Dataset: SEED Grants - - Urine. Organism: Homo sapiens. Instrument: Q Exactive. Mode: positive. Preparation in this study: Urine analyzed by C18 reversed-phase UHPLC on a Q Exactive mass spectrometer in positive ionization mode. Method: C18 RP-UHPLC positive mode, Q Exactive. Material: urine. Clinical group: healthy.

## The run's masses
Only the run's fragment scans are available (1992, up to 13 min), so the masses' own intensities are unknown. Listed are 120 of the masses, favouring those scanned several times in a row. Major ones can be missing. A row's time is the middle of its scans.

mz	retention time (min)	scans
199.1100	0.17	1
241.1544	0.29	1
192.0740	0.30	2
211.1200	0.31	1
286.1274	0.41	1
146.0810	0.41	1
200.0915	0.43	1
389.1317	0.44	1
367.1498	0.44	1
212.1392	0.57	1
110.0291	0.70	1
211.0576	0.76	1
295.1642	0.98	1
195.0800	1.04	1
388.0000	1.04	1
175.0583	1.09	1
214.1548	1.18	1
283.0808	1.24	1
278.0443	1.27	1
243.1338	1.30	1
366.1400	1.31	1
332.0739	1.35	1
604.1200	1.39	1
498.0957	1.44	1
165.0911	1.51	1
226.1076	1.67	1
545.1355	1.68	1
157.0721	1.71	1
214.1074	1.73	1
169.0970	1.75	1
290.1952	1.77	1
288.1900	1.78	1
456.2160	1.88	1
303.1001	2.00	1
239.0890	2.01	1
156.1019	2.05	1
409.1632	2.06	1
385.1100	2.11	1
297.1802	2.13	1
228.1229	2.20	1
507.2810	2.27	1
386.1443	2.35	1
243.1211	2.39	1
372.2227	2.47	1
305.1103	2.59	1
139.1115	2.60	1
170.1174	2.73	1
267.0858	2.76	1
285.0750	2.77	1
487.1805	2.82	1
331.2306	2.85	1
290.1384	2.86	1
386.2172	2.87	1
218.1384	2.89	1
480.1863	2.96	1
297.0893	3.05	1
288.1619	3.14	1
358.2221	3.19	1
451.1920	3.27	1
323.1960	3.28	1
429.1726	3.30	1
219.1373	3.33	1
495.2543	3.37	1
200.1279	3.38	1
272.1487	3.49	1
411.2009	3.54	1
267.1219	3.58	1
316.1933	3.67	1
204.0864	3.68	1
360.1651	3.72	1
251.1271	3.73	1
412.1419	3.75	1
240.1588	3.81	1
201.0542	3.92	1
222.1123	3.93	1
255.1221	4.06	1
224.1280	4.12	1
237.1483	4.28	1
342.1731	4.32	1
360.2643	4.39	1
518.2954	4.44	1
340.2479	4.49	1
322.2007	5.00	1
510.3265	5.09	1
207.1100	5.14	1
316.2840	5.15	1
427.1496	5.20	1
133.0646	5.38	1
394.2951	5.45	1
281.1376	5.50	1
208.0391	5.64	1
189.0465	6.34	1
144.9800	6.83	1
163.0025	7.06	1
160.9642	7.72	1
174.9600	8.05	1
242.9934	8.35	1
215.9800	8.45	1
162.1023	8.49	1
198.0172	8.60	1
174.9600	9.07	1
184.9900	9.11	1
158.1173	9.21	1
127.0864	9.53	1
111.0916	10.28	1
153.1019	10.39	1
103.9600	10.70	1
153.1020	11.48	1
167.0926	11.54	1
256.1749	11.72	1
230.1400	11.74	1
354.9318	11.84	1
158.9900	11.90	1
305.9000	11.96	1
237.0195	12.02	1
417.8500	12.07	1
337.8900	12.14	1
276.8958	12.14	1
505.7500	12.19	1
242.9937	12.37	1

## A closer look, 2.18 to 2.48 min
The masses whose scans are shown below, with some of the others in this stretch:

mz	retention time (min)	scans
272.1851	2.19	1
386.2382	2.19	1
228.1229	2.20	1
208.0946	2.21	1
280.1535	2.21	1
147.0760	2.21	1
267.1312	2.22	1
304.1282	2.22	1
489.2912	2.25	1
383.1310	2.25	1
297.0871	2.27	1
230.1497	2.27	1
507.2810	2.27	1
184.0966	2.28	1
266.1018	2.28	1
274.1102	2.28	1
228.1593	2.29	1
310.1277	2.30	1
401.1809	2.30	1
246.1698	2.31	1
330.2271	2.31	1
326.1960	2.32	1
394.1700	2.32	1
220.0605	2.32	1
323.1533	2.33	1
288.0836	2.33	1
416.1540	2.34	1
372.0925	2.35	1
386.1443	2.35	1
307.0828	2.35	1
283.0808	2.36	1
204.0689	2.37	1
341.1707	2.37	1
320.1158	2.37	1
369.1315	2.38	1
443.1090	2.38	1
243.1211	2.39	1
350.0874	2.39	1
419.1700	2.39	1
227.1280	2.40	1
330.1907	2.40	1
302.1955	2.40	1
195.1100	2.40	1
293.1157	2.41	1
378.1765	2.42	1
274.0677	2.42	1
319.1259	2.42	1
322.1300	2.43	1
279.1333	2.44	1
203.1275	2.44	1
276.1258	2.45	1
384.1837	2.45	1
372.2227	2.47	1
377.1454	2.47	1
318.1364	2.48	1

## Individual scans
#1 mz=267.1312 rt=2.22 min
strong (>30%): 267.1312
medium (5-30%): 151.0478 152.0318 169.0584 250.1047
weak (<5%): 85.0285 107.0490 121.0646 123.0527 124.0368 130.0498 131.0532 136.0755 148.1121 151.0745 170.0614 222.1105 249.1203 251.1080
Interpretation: Likely hexanoylglutamine, CCCCCC(=O)NC(CCC(N)=O)C(=O)O or a close isomer (C11H20N2O4, [M+Na]+). Confidence 0.89. Likely class: Carboxylic acids and derivatives.
Chance of each structure for C11H20N2O4 [M+Na]+:
hexanoylglutamine, CCCCCC(=O)NC(CCC(N)=O)C(=O)O: 36%
isocaproylglutamine, CC(C)CCC(=O)NC(CCC(N)=O)C(=O)O: 7%
not listed: 57%
Peak formulas, by exact mass:
267.1312 C11H20N2NaO4+ precursor
250.1047 C11H17NNaO4+ (loss of NH3)
249.1203 C11H18N2NaO3+ (loss of H2O)
222.1105 C10H17NNaO3+ (loss of CH3NO)
169.0584 C5H10N2NaO3+ (loss of C6H10O)
152.0318 C5H7NNaO3+ (loss of C6H13NO)
151.0745 C9H11O2+
151.0478 C5H8N2NaO2+ (loss of C6H12O2)
148.1121 C10H14N+
136.0755 C8H10NO+
130.0498 C5H8NO3+ (loss of C6H12NNaO)
124.0368 C4H7NNaO2+ (loss of C7H13NO2)
123.0527 C4H8N2NaO+ (loss of C7H12O3)
85.0285 C4H5O2+ (loss of C7H15N2NaO2)

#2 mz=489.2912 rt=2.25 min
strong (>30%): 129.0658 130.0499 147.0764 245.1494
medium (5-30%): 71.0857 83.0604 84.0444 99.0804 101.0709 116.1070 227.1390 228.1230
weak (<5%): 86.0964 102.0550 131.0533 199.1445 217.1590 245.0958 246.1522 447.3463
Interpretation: Comes out with scan 1, and together they fit one molecule, C11H20N2O4, as [M+Na]+ there and [2M+H]+ here. The ion is then C22H41N4O8+.
Peak formulas, by exact mass:
245.1494 C11H21N2O4+
228.1230 C11H18NO4+
227.1390 C11H19N2O3+
147.0764 C5H11N2O3+
130.0499 C5H8NO3+
129.0658 C5H9N2O2+
116.1070 C6H14NO+
101.0709 C4H9N2O+
99.0804 C6H11O+
86.0964 C5H12N+
84.0444 C4H6NO+
83.0604 C4H7N2+
71.0857 C5H11+

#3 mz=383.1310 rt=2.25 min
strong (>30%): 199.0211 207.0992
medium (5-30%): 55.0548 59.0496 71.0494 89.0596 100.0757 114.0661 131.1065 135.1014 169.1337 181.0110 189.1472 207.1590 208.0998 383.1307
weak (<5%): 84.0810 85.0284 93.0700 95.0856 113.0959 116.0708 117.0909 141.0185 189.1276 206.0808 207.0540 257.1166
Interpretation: Ion C16H24NaO9+, likely [M+Na]+ of C16H24O9; structure open. Confidence 0.94.
Peak formulas, by exact mass:
383.1307 C16H24NaO9+ precursor
207.0992 C10H16NaO3+ (loss of C6H8O6)
199.0211 C6H8NaO6+ (loss of C10H16O3)
189.1276 C13H17O+ (loss of C3H7NaO8)
181.0110 C6H6NaO5+
141.0185 C6H5O4+
135.1014 C6H15O3+
131.1065 C7H15O2+
117.0909 C6H13O2+
95.0856 C7H11+
89.0596 C4H9O2+
71.0494 C4H7O+
59.0496 C3H7O+
55.0548 C4H7+

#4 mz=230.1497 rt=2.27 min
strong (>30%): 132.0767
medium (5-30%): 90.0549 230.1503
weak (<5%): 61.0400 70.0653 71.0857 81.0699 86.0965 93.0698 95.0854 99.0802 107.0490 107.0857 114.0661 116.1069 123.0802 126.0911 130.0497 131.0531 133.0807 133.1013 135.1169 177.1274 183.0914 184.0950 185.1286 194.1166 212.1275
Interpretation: Ion C10H20N3O3+, likely [M+H]+ of C10H19N3O3; structure open. Confidence 0.96.
Peak formulas, by exact mass:
230.1503 C10H20N3O3+ precursor
132.0767 C4H10N3O2+ (loss of C6H10O)
90.0549 C3H8NO2+ (loss of C7H12N2O)

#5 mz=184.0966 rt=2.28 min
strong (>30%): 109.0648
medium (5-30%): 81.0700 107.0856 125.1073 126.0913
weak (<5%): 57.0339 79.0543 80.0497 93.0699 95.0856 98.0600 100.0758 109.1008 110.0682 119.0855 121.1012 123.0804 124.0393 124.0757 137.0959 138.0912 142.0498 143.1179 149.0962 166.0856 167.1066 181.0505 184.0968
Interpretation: Ion C9H14NO3+, likely [M+H]+ of C9H13NO3; structure open. Confidence 0.71.
Peak formulas, by exact mass:
184.0968 C9H14NO3+ precursor
126.0913 C7H12NO+ (loss of C2H2O2)
124.0757 C7H10NO+ (loss of C2H4O2)
109.0648 C7H9O+ (loss of C2H5NO2)
107.0856 C8H11+ (loss of CH3NO3)
81.0700 C6H9+ (loss of C3H5NO3)
79.0543 C6H7+ (loss of C3H7NO3)

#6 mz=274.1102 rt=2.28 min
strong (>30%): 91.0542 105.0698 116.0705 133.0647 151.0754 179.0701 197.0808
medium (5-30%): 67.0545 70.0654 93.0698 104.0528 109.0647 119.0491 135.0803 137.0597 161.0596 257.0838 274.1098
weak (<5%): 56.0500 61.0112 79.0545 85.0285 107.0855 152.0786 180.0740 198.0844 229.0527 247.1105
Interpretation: Best ion formula, uncertain: C12H20NO4S+. Confidence 0.73.
Peak formulas, by exact mass:
274.1098 C12H20NO4S+ precursor
257.0838 C12H17O4S+ (loss of NH3)
197.0808 C10H13O4+ (loss of C2H7NS)
179.0701 C10H11O3+
161.0596 C10H9O2+
151.0754 C9H11O2+ (loss of C3H9NO2S)
137.0597 C8H9O2+ (loss of C4H11NO2S)
135.0803 C9H11O+ (loss of C3H9NO3S)
133.0647 C9H9O+
119.0491 C8H7O+
116.0705 C5H10NO2+ (loss of C7H10O2S)
109.0647 C7H9O+ (loss of C5H11NO3S)
105.0698 C8H9+ (loss of C4H11NO4S)
104.0528 C4H10NS+ (loss of C8H10O4)
93.0698 C7H9+ (loss of C5H11NO4S)
91.0542 C7H7+ (loss of C5H13NO4S)
70.0654 C4H8N+
67.0545 C5H7+
56.0500 C3H6N+

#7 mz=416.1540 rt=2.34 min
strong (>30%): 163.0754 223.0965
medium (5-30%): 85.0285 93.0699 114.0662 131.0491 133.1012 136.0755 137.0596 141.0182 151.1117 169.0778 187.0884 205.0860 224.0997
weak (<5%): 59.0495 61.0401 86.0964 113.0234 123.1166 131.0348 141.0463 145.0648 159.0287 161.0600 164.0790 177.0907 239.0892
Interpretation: Ion C18H26NO10+, likely [M+NH4]+ of C18H22O10; structure open. A better scan would help confirm this. Confidence 0.91.
Chance of each structure for C18H22O10 [M+NH4]+:
COc1cc(CC2CCC(=O)O2)ccc1OC1OC(C(=O)O)C(O)C(O)C1O: 22%
COc1ccc(CC2CCC(=O)O2)cc1OC1OC(C(=O)O)C(O)C(O)C1O: 7%
not listed: 71%
Peak formulas, by exact mass:
223.0965 C12H15O4+ (loss of C6H11NO6)
205.0860 C12H13O3+
163.0754 C10H11O2+
151.1117 C10H15O+
141.0182 C6H5O4+
137.0596 C8H9O2+
133.1012 C10H13+
131.0491 C9H7O+
93.0699 C7H9+
85.0285 C4H5O2+

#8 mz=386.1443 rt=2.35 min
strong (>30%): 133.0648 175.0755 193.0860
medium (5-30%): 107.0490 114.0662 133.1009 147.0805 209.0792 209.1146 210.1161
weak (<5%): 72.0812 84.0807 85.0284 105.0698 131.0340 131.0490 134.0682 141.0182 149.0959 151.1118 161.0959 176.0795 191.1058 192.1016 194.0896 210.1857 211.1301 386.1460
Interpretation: Ion C17H24NO9+, likely [M+NH4]+ of C17H20O9; structure open. Confidence 0.98.
Peak formulas, by exact mass:
386.1460 C17H24NO9+ precursor
193.0860 C11H13O3+ (loss of C6H11NO6)
175.0755 C11H11O2+
147.0805 C10H11O+
133.1009 C10H13+
133.0648 C9H9O+
107.0490 C7H7O+
85.0284 C4H5O2+

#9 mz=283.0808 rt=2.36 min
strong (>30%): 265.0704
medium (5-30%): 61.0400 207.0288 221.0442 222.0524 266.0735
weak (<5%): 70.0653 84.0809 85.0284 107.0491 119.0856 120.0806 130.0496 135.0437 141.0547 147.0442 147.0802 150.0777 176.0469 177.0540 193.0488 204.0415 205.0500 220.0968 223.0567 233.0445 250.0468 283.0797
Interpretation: Ion C13H15O7+, likely [M+H]+ of C13H14O7; structure open. Confidence 0.99.
Chance of each structure for C13H14O7 [M+H]+:
COc1cc(O)c2c(=O)c(CO)c(CO)oc2c1OC (in silico): 12%
COc1c(C)c(OC)c2c(c1C(=O)O)C(OC)OC2=O (in silico): 5%
not listed: 83%
Peak formulas, by exact mass:
283.0797 C13H15O7+ precursor
265.0704 C13H13O6+ (loss of H2O)
222.0524 C11H10O5+•
221.0442 C11H9O5+ (loss of C2H6O2)
207.0288 C10H7O5+ (loss of C3H8O2)
85.0284 C4H5O2+ (loss of C9H10O5)

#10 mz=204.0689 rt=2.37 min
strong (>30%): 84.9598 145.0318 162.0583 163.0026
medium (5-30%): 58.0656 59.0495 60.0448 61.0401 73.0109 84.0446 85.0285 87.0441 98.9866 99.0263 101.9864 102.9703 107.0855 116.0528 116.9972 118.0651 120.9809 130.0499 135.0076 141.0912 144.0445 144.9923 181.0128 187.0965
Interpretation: Ion C8H14NO3S+, likely [M+H]+ of C8H13NO3S; structure open. Confidence 0.93.
Chance of each structure for C8H13NO3S [M+H]+:
3-acetyl-2-ethyl-1,3-thiazolidine-4-carboxylic acid, CCC1SCC(C(=O)O)N1C(C)=O: 22%
N-acetyl-S-allylcysteine, C=CCSCC(NC(C)=O)C(=O)O: 12%
not listed: 66%
Peak formulas, by exact mass:
162.0583 C6H12NO2S+ (loss of C2H2O)
145.0318 C6H9O2S+ (loss of C2H5NO)
141.0912 C8H13O2+ (loss of HNOS)
130.0499 C5H8NO3+ (loss of C3H6S)
118.0651 C8H8N+
116.0528 C5H10NS+ (loss of C3H4O3)
107.0855 C8H11+ (loss of H3NO3S)
99.0263 C5H7S+ (loss of C3H7NO3)
87.0441 C4H7O2+ (loss of C4H7NOS)
85.0285 C4H5O2+ (loss of C4H9NOS)
84.0446 C4H6NO+ (loss of C4H8O2S)
73.0109 C3H5S+ (loss of C5H9NO3)
60.0448 C2H6NO+ (loss of C6H8O2S)
59.0495 C3H7O+ (loss of C5H7NO2S)
58.0656 C3H8N+ (loss of C5H6O3S)

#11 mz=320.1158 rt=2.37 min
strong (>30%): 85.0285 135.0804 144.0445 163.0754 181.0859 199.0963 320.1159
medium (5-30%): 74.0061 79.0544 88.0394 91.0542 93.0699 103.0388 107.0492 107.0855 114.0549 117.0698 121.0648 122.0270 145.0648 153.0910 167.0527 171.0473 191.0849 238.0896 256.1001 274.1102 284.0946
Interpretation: Ion C13H22NO6S+, likely [M+H]+ of C13H21NO6S; structure open. Confidence 0.95. Likely class: Carboxylic acids and derivatives.
Peak formulas, by exact mass:
320.1159 C13H22NO6S+ precursor
284.0946 C13H18NO4S+ (loss of 2 H2O)
274.1102 C12H20NO4S+ (loss of CH2O2)
256.1001 C12H18NO3S+ (loss of CH2O2 + H2O)
238.0896 C12H16NO2S+
199.0963 C10H15O4+ (loss of C3H7NO2S)
181.0859 C10H13O3+ (loss of C3H9NO3S)
171.0473 C8H11O2S+ (loss of C5H11NO4)
167.0527 C9H11OS+ (loss of C4H11NO5)
163.0754 C10H11O2+
153.0910 C9H13O2+ (loss of C4H9NO4S)
145.0648 C10H9O+
144.0445 C9H6NO+
135.0804 C9H11O+ (loss of C4H11NO5S)
122.0270 C3H8NO2S+ (loss of C10H14O4)
121.0648 C8H9O+ (loss of C5H13NO5S)
117.0698 C9H9+
114.0549 C5H8NO2+
107.0855 C8H11+
107.0492 C7H7O+
103.0388 C4H7O3+
93.0699 C7H9+
91.0542 C7H7+
88.0394 C3H6NO2+
85.0285 C4H5O2+
79.0544 C6H7+
74.0061 C2H4NS+

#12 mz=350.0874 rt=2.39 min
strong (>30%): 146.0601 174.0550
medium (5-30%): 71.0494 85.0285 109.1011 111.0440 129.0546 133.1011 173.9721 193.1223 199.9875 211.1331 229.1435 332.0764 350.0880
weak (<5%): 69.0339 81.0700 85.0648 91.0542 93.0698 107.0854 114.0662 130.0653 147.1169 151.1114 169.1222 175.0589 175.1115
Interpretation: Ion C16H16NO8+, likely [M+H]+ of C16H15NO8; structure open. Confidence 0.92.
Peak formulas, by exact mass:
350.0880 C16H16NO8+ precursor
332.0764 C16H14NO7+ (loss of H2O)
174.0550 C10H8NO2+ (loss of C6H8O6)
146.0601 C9H8NO+
133.1011 C10H13+
129.0546 C6H9O3+
111.0440 C6H7O2+
85.0285 C4H5O2+
71.0494 C4H7O+
69.0339 C4H5O+

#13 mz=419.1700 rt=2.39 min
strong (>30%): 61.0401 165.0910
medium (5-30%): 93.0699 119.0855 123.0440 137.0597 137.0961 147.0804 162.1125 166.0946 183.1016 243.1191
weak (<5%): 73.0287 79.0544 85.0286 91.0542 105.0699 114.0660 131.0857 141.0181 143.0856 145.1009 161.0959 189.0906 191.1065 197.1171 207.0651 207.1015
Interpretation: By mass alone: 162.1125 C7H16NO3+, 137.0961 C9H13O+, 123.0440 C7H7O2+, 119.0855 C9H11+, 93.0699 C7H9+.

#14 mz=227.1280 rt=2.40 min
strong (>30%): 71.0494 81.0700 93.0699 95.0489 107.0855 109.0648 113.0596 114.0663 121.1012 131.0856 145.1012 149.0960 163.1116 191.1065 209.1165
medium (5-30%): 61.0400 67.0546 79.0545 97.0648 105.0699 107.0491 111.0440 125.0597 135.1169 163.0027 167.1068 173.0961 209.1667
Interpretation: Level 4: C12H19O4+.
Peak formulas, by exact mass:
209.1165 C12H17O3+ (loss of H2O)
191.1065 C12H15O2+ (loss of 2 H2O)
173.0961 C12H13O+ (loss of 3 H2O)
167.1068 C10H15O2+ (loss of C2H4O2)
163.1116 C11H15O+ (loss of CH2O2 + H2O)
149.0960 C10H13O+ (loss of C2H6O3)
145.1012 C11H13+
135.1169 C10H15+ (loss of C2H4O4)
131.0856 C10H11+
125.0597 C7H9O2+ (loss of C5H10O2)
121.1012 C9H13+ (loss of C3H6O4)
113.0596 C6H9O2+ (loss of C6H10O2)
111.0440 C6H7O2+ (loss of C6H12O2)
109.0648 C7H9O+ (loss of C5H10O3)
107.0855 C8H11+ (loss of C4H8O4)
107.0491 C7H7O+ (loss of C5H12O3)
105.0699 C8H9+ (loss of C4H10O4)
97.0648 C6H9O+ (loss of C6H10O3)
95.0489 C6H7O+ (loss of C6H12O3)
93.0699 C7H9+ (loss of C5H10O4)
81.0700 C6H9+ (loss of C6H10O4)
79.0545 C6H7+ (loss of C6H12O4)
71.0494 C4H7O+ (loss of C8H12O3)
67.0546 C5H7+ (loss of C7H12O4)

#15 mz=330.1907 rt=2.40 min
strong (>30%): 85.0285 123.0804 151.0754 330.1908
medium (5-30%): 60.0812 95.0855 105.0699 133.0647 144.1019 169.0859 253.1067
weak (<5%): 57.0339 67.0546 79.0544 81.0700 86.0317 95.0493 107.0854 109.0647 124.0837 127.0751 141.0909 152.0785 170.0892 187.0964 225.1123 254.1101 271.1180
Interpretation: [M+H]+ of CAR 9:2;O2, C16H27NO6 (rule-based lipid annotation).
Peak formulas, by exact mass:
330.1908 C16H28NO6+ precursor
253.1067 C13H17O5+
169.0859 C9H13O3+ (loss of C7H15NO3)
151.0754 C9H11O2+ (loss of C7H17NO4)
144.1019 C7H14NO2+ (loss of C9H14O4)
133.0647 C9H9O+
123.0804 C8H11O+
105.0699 C8H9+
95.0855 C7H11+
85.0285 C4H5O2+
81.0700 C6H9+
60.0812 C3H10N+

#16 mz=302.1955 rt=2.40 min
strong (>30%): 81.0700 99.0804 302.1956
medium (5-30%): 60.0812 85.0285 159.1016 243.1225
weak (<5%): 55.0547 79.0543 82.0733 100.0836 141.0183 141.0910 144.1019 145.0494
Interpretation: Ion C15H28NO5+, likely [M+H]+ of C15H27NO5; structure open. Confidence 0.94.
Chance of each structure for C15H27NO5 [M+H]+:
CC1CCCC(CC(=O)OC(CC(=O)[O-])C[N+](C)(C)C)O1 (in silico): 12%
CCC1CCC(CC(=O)OC(CC(=O)[O-])C[N+](C)(C)C)O1 (in silico): 3%
not listed: 85%
Peak formulas, by exact mass:
302.1956 C15H28NO5+ precursor
243.1225 C12H19O5+ (loss of C3H9N)
159.1016 C8H15O3+ (loss of C7H13NO2)
144.1019 C7H14NO2+ (loss of C8H14O3)
99.0804 C6H11O+
85.0285 C4H5O2+
81.0700 C6H9+
60.0812 C3H10N+

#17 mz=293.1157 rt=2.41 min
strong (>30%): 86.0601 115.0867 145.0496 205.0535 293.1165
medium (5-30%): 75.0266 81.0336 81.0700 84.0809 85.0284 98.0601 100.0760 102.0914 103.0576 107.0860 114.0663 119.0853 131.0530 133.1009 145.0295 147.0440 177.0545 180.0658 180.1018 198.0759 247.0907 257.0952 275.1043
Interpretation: Formula only (level 4): ion C11H21N2O5S+; adduct uncertain.
Peak formulas, by exact mass:
293.1165 C11H21N2O5S+ precursor
257.0952 C11H17N2O3S+ (loss of 2 H2O)
205.0535 C8H13O4S+ (loss of C3H8N2O)
198.0759 C9H12NO4+
180.1018 C10H14NO2+
180.0658 C9H10NO3+
177.0545 C10H9O3+
147.0440 C9H7O2+
145.0496 C6H9O4+ (loss of C5H12N2OS)
133.1009 C10H13+
131.0530 C6H11OS+ (loss of C5H10N2O4)
119.0853 C9H11+
115.0867 C5H11N2O+ (loss of C6H10O4S)
107.0860 C8H11+ (loss of C3H10N2O5S)
103.0576 C5H11S+ (loss of C6H10N2O5)
102.0914 C5H12NO+ (loss of C6H9NO4S)
100.0760 C5H10NO+ (loss of C6H11NO4S)
98.0601 C5H8NO+ (loss of C6H13NO4S)
86.0601 C4H8NO+
85.0284 C4H5O2+
84.0809 C5H10N+
81.0700 C6H9+
81.0336 C5H5O+
75.0266 C3H7S+

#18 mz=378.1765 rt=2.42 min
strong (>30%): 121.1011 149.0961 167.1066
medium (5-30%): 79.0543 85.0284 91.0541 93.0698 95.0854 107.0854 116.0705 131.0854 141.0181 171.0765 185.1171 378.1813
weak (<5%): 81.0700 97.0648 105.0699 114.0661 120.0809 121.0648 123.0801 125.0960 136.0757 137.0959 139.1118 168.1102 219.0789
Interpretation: Ion formula C16H28NO9+; adduct and structure open. Confidence 1.00.
Peak formulas, by exact mass:
185.1171 C10H17O3+ (loss of C6H11NO6)
167.1066 C10H15O2+
149.0961 C10H13O+
141.0181 C6H5O4+
139.1118 C9H15O+
131.0854 C10H11+
121.1011 C9H13+
107.0854 C8H11+
97.0648 C6H9O+
95.0854 C7H11+
93.0698 C7H9+
91.0541 C7H7+
85.0284 C4H5O2+
79.0543 C6H7+

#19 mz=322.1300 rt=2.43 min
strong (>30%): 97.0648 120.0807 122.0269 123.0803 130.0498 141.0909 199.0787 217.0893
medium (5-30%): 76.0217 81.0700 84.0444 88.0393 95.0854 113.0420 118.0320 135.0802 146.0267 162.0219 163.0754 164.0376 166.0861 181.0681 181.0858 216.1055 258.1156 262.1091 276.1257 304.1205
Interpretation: Ion C13H24NO6S+, likely [M+H]+ of C13H23NO6S; structure open. Confidence 0.98.
Peak formulas, by exact mass:
304.1205 C13H22NO5S+ (loss of H2O)
276.1257 C12H22NO4S+ (loss of CH2O2)
258.1156 C12H20NO3S+ (loss of CH2O2 + H2O)
217.0893 C10H17O3S+ (loss of C3H7NO3)
216.1055 C10H18NO2S+ (loss of C3H6O4)
199.0787 C10H15O2S+ (loss of C3H9NO4)
181.0858 C10H13O3+
181.0681 C10H13OS+
166.0861 C9H12NO2+
164.0376 C5H10NO3S+ (loss of C8H14O3)
163.0754 C10H11O2+
162.0219 C5H8NO3S+ (loss of C8H16O3)
146.0267 C5H8NO2S+ (loss of C8H16O4)
141.0909 C8H13O2+ (loss of C5H11NO4S)
135.0802 C9H11O+
130.0498 C5H8NO3+ (loss of C8H16O3S)
123.0803 C8H11O+ (loss of C5H13NO5S)
122.0269 C3H8NO2S+
120.0807 C8H10N+
118.0320 C4H8NOS+
113.0420 C6H9S+
97.0648 C6H9O+
95.0854 C7H11+
88.0393 C3H6NO2+
84.0444 C4H6NO+
81.0700 C6H9+
76.0217 C2H6NS+

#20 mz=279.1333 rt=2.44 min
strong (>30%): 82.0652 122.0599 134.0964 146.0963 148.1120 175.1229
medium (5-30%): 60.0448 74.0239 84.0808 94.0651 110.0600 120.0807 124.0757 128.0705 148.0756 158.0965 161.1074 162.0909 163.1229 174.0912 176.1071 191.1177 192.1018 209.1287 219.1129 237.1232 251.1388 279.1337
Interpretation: Best ion formula, uncertain: C14H19N2O4+. Confidence 0.52.
Peak formulas, by exact mass:
279.1337 C14H19N2O4+ precursor
251.1388 C13H19N2O3+ (loss of CO)
237.1232 C12H17N2O3+ (loss of C2H2O)
219.1129 C12H15N2O2+ (loss of C2H4O2)
209.1287 C11H17N2O2+ (loss of C3H2O2)
192.1018 C11H14NO2+ (loss of C3H5NO2)
191.1177 C11H15N2O+ (loss of C3H4O3)
176.1071 C11H14NO+ (loss of C3H5NO3)
175.1229 C11H15N2+ (loss of C3H4O4)
174.0912 C11H12NO+ (loss of C3H7NO3)
163.1229 C10H15N2+ (loss of C4H4O4)
162.0909 C10H12NO+ (loss of C4H7NO3)
161.1074 C10H13N2+ (loss of C4H6O4)
158.0965 C11H12N+ (loss of C3H7NO4)
148.1120 C10H14N+ (loss of C4H5NO4)
148.0756 C9H10NO+ (loss of C5H9NO3)
146.0963 C10H12N+ (loss of C4H7NO4)
134.0964 C9H12N+ (loss of C5H7NO4)
128.0705 C6H10NO2+ (loss of C8H9NO2)
124.0757 C7H10NO+ (loss of C7H9NO3)
122.0599 C7H8NO+ (loss of C7H11NO3)
120.0807 C8H10N+ (loss of C6H9NO4)
110.0600 C6H8NO+ (loss of C8H11NO3)
94.0651 C6H8N+ (loss of C8H11NO4)
84.0808 C5H10N+ (loss of C9H9NO4)
82.0652 C5H8N+ (loss of C9H11NO4)
74.0239 C2H4NO2+
60.0448 C2H6NO+

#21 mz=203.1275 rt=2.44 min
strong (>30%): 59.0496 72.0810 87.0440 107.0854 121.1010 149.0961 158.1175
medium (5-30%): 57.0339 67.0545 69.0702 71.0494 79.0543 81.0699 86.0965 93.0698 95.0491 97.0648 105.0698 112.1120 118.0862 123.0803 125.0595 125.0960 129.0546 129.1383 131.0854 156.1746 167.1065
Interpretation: Ion C10H19O4+, likely [M+H]+ of C10H18O4; structure open. Confidence 0.92.
Peak formulas, by exact mass:
167.1065 C10H15O2+ (loss of 2 H2O)
149.0961 C10H13O+ (loss of 3 H2O)
131.0854 C10H11+
129.0546 C6H9O3+ (loss of C4H10O)
125.0960 C8H13O+ (loss of C2H6O3)
125.0595 C7H9O2+
123.0803 C8H11O+
121.1010 C9H13+
107.0854 C8H11+
105.0698 C8H9+
97.0648 C6H9O+ (loss of C4H10O3)
95.0491 C6H7O+
93.0698 C7H9+
87.0440 C4H7O2+ (loss of C6H12O2)
81.0699 C6H9+ (loss of C4H10O4)
79.0543 C6H7+
71.0494 C4H7O+ (loss of C6H12O3)
69.0702 C5H9+ (loss of C5H10O4)
67.0545 C5H7+ (loss of C5H12O4)
59.0496 C3H7O+ (loss of C7H12O3)
57.0339 C3H5O+ (loss of C7H14O3)

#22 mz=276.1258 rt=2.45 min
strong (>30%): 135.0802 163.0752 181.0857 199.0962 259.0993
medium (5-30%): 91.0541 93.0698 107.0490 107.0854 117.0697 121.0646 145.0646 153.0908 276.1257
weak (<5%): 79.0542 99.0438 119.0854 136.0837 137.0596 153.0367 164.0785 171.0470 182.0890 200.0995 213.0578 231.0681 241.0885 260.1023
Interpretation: Ion C12H22NO4S+, likely [M+NH4]+ of C12H18O4S; structure open. Confidence 0.93.
Peak formulas, by exact mass:
276.1257 C12H22NO4S+ precursor
259.0993 C12H19O4S+ (loss of NH3)
199.0962 C10H15O4+ (loss of C2H7NS)
181.0857 C10H13O3+
163.0752 C10H11O2+
153.0908 C9H13O2+ (loss of C3H9NO2S)
145.0646 C10H9O+
135.0802 C9H11O+
121.0646 C8H9O+
117.0697 C9H9+
107.0854 C8H11+ (loss of C4H11NO4S)
107.0490 C7H7O+
93.0698 C7H9+ (loss of C5H13NO4S)
91.0541 C7H7+
79.0542 C6H7+ (loss of C6H15NO4S)

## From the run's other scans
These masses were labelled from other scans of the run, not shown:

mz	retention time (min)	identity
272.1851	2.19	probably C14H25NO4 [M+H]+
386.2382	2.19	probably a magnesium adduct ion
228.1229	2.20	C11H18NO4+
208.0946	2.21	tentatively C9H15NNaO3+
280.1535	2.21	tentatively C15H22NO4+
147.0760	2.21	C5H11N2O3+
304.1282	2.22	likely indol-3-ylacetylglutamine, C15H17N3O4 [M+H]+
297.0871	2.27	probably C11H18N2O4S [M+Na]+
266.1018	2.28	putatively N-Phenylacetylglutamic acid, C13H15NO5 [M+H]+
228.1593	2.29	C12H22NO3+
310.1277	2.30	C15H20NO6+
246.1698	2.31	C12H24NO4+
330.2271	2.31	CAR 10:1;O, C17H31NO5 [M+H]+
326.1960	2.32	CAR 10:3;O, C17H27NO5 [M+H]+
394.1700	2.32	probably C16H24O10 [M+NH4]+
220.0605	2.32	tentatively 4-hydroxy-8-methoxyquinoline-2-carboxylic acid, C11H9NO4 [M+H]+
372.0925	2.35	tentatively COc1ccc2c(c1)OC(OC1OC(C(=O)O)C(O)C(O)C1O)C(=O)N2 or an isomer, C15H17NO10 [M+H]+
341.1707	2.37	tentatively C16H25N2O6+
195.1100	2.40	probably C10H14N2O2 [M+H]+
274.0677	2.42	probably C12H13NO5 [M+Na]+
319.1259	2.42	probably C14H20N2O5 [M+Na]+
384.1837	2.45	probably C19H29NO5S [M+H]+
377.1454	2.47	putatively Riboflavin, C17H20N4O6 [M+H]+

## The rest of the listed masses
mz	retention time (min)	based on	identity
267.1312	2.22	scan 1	likely hexanoylglutamine or an isomer, C11H20N2O4 [M+Na]+
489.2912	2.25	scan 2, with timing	probably [2M+H]+ of the molecule that gives 267.1312 (likely hexanoylglutamine or an isomer)
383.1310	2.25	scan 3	probably C16H24O9 [M+Na]+
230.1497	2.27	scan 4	probably C10H19N3O3 [M+H]+
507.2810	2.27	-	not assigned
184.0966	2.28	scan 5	probably C9H13NO3 [M+H]+
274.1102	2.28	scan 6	tentatively C12H20NO4S+
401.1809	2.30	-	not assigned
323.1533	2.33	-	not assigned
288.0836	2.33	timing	probably [M+Na]+ of the molecule that gives 266.1018 (putatively N-Phenylacetylglutamic acid)
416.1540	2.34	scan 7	probably C18H22O10 [M+NH4]+
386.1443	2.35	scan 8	probably C17H20O9 [M+NH4]+
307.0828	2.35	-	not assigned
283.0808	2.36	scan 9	probably C13H14O7 [M+H]+
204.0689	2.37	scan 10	probably C8H13NO3S [M+H]+
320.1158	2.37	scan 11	probably C13H21NO6S [M+H]+
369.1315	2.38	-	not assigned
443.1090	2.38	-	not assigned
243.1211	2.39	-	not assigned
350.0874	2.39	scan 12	probably C16H15NO8 [M+H]+
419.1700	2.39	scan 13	not assigned
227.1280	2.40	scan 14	C12H19O4+
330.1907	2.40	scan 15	CAR 9:2;O2, C16H27NO6 [M+H]+
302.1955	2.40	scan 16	probably C15H27NO5 [M+H]+
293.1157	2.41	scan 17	C11H21N2O5S+
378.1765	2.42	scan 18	C16H28NO9+
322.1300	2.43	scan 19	probably C13H23NO6S [M+H]+
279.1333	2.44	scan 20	tentatively C14H19N2O4+
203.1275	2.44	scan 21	probably C10H18O4 [M+H]+
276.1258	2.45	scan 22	probably C12H18O4S [M+NH4]+
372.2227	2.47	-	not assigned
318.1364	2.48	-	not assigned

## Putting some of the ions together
- At 2.22 min, 2 masses probably come from one molecule, likely hexanoylglutamine or an isomer (C11H20N2O4): 267.1312 [M+Na]+ and 489.2912 [2M+H]+.
- At 2.28 min, 2 masses probably come from one molecule, putatively N-Phenylacetylglutamic acid (C13H15NO5): 266.1018 [M+H]+ and 288.0836 [M+Na]+.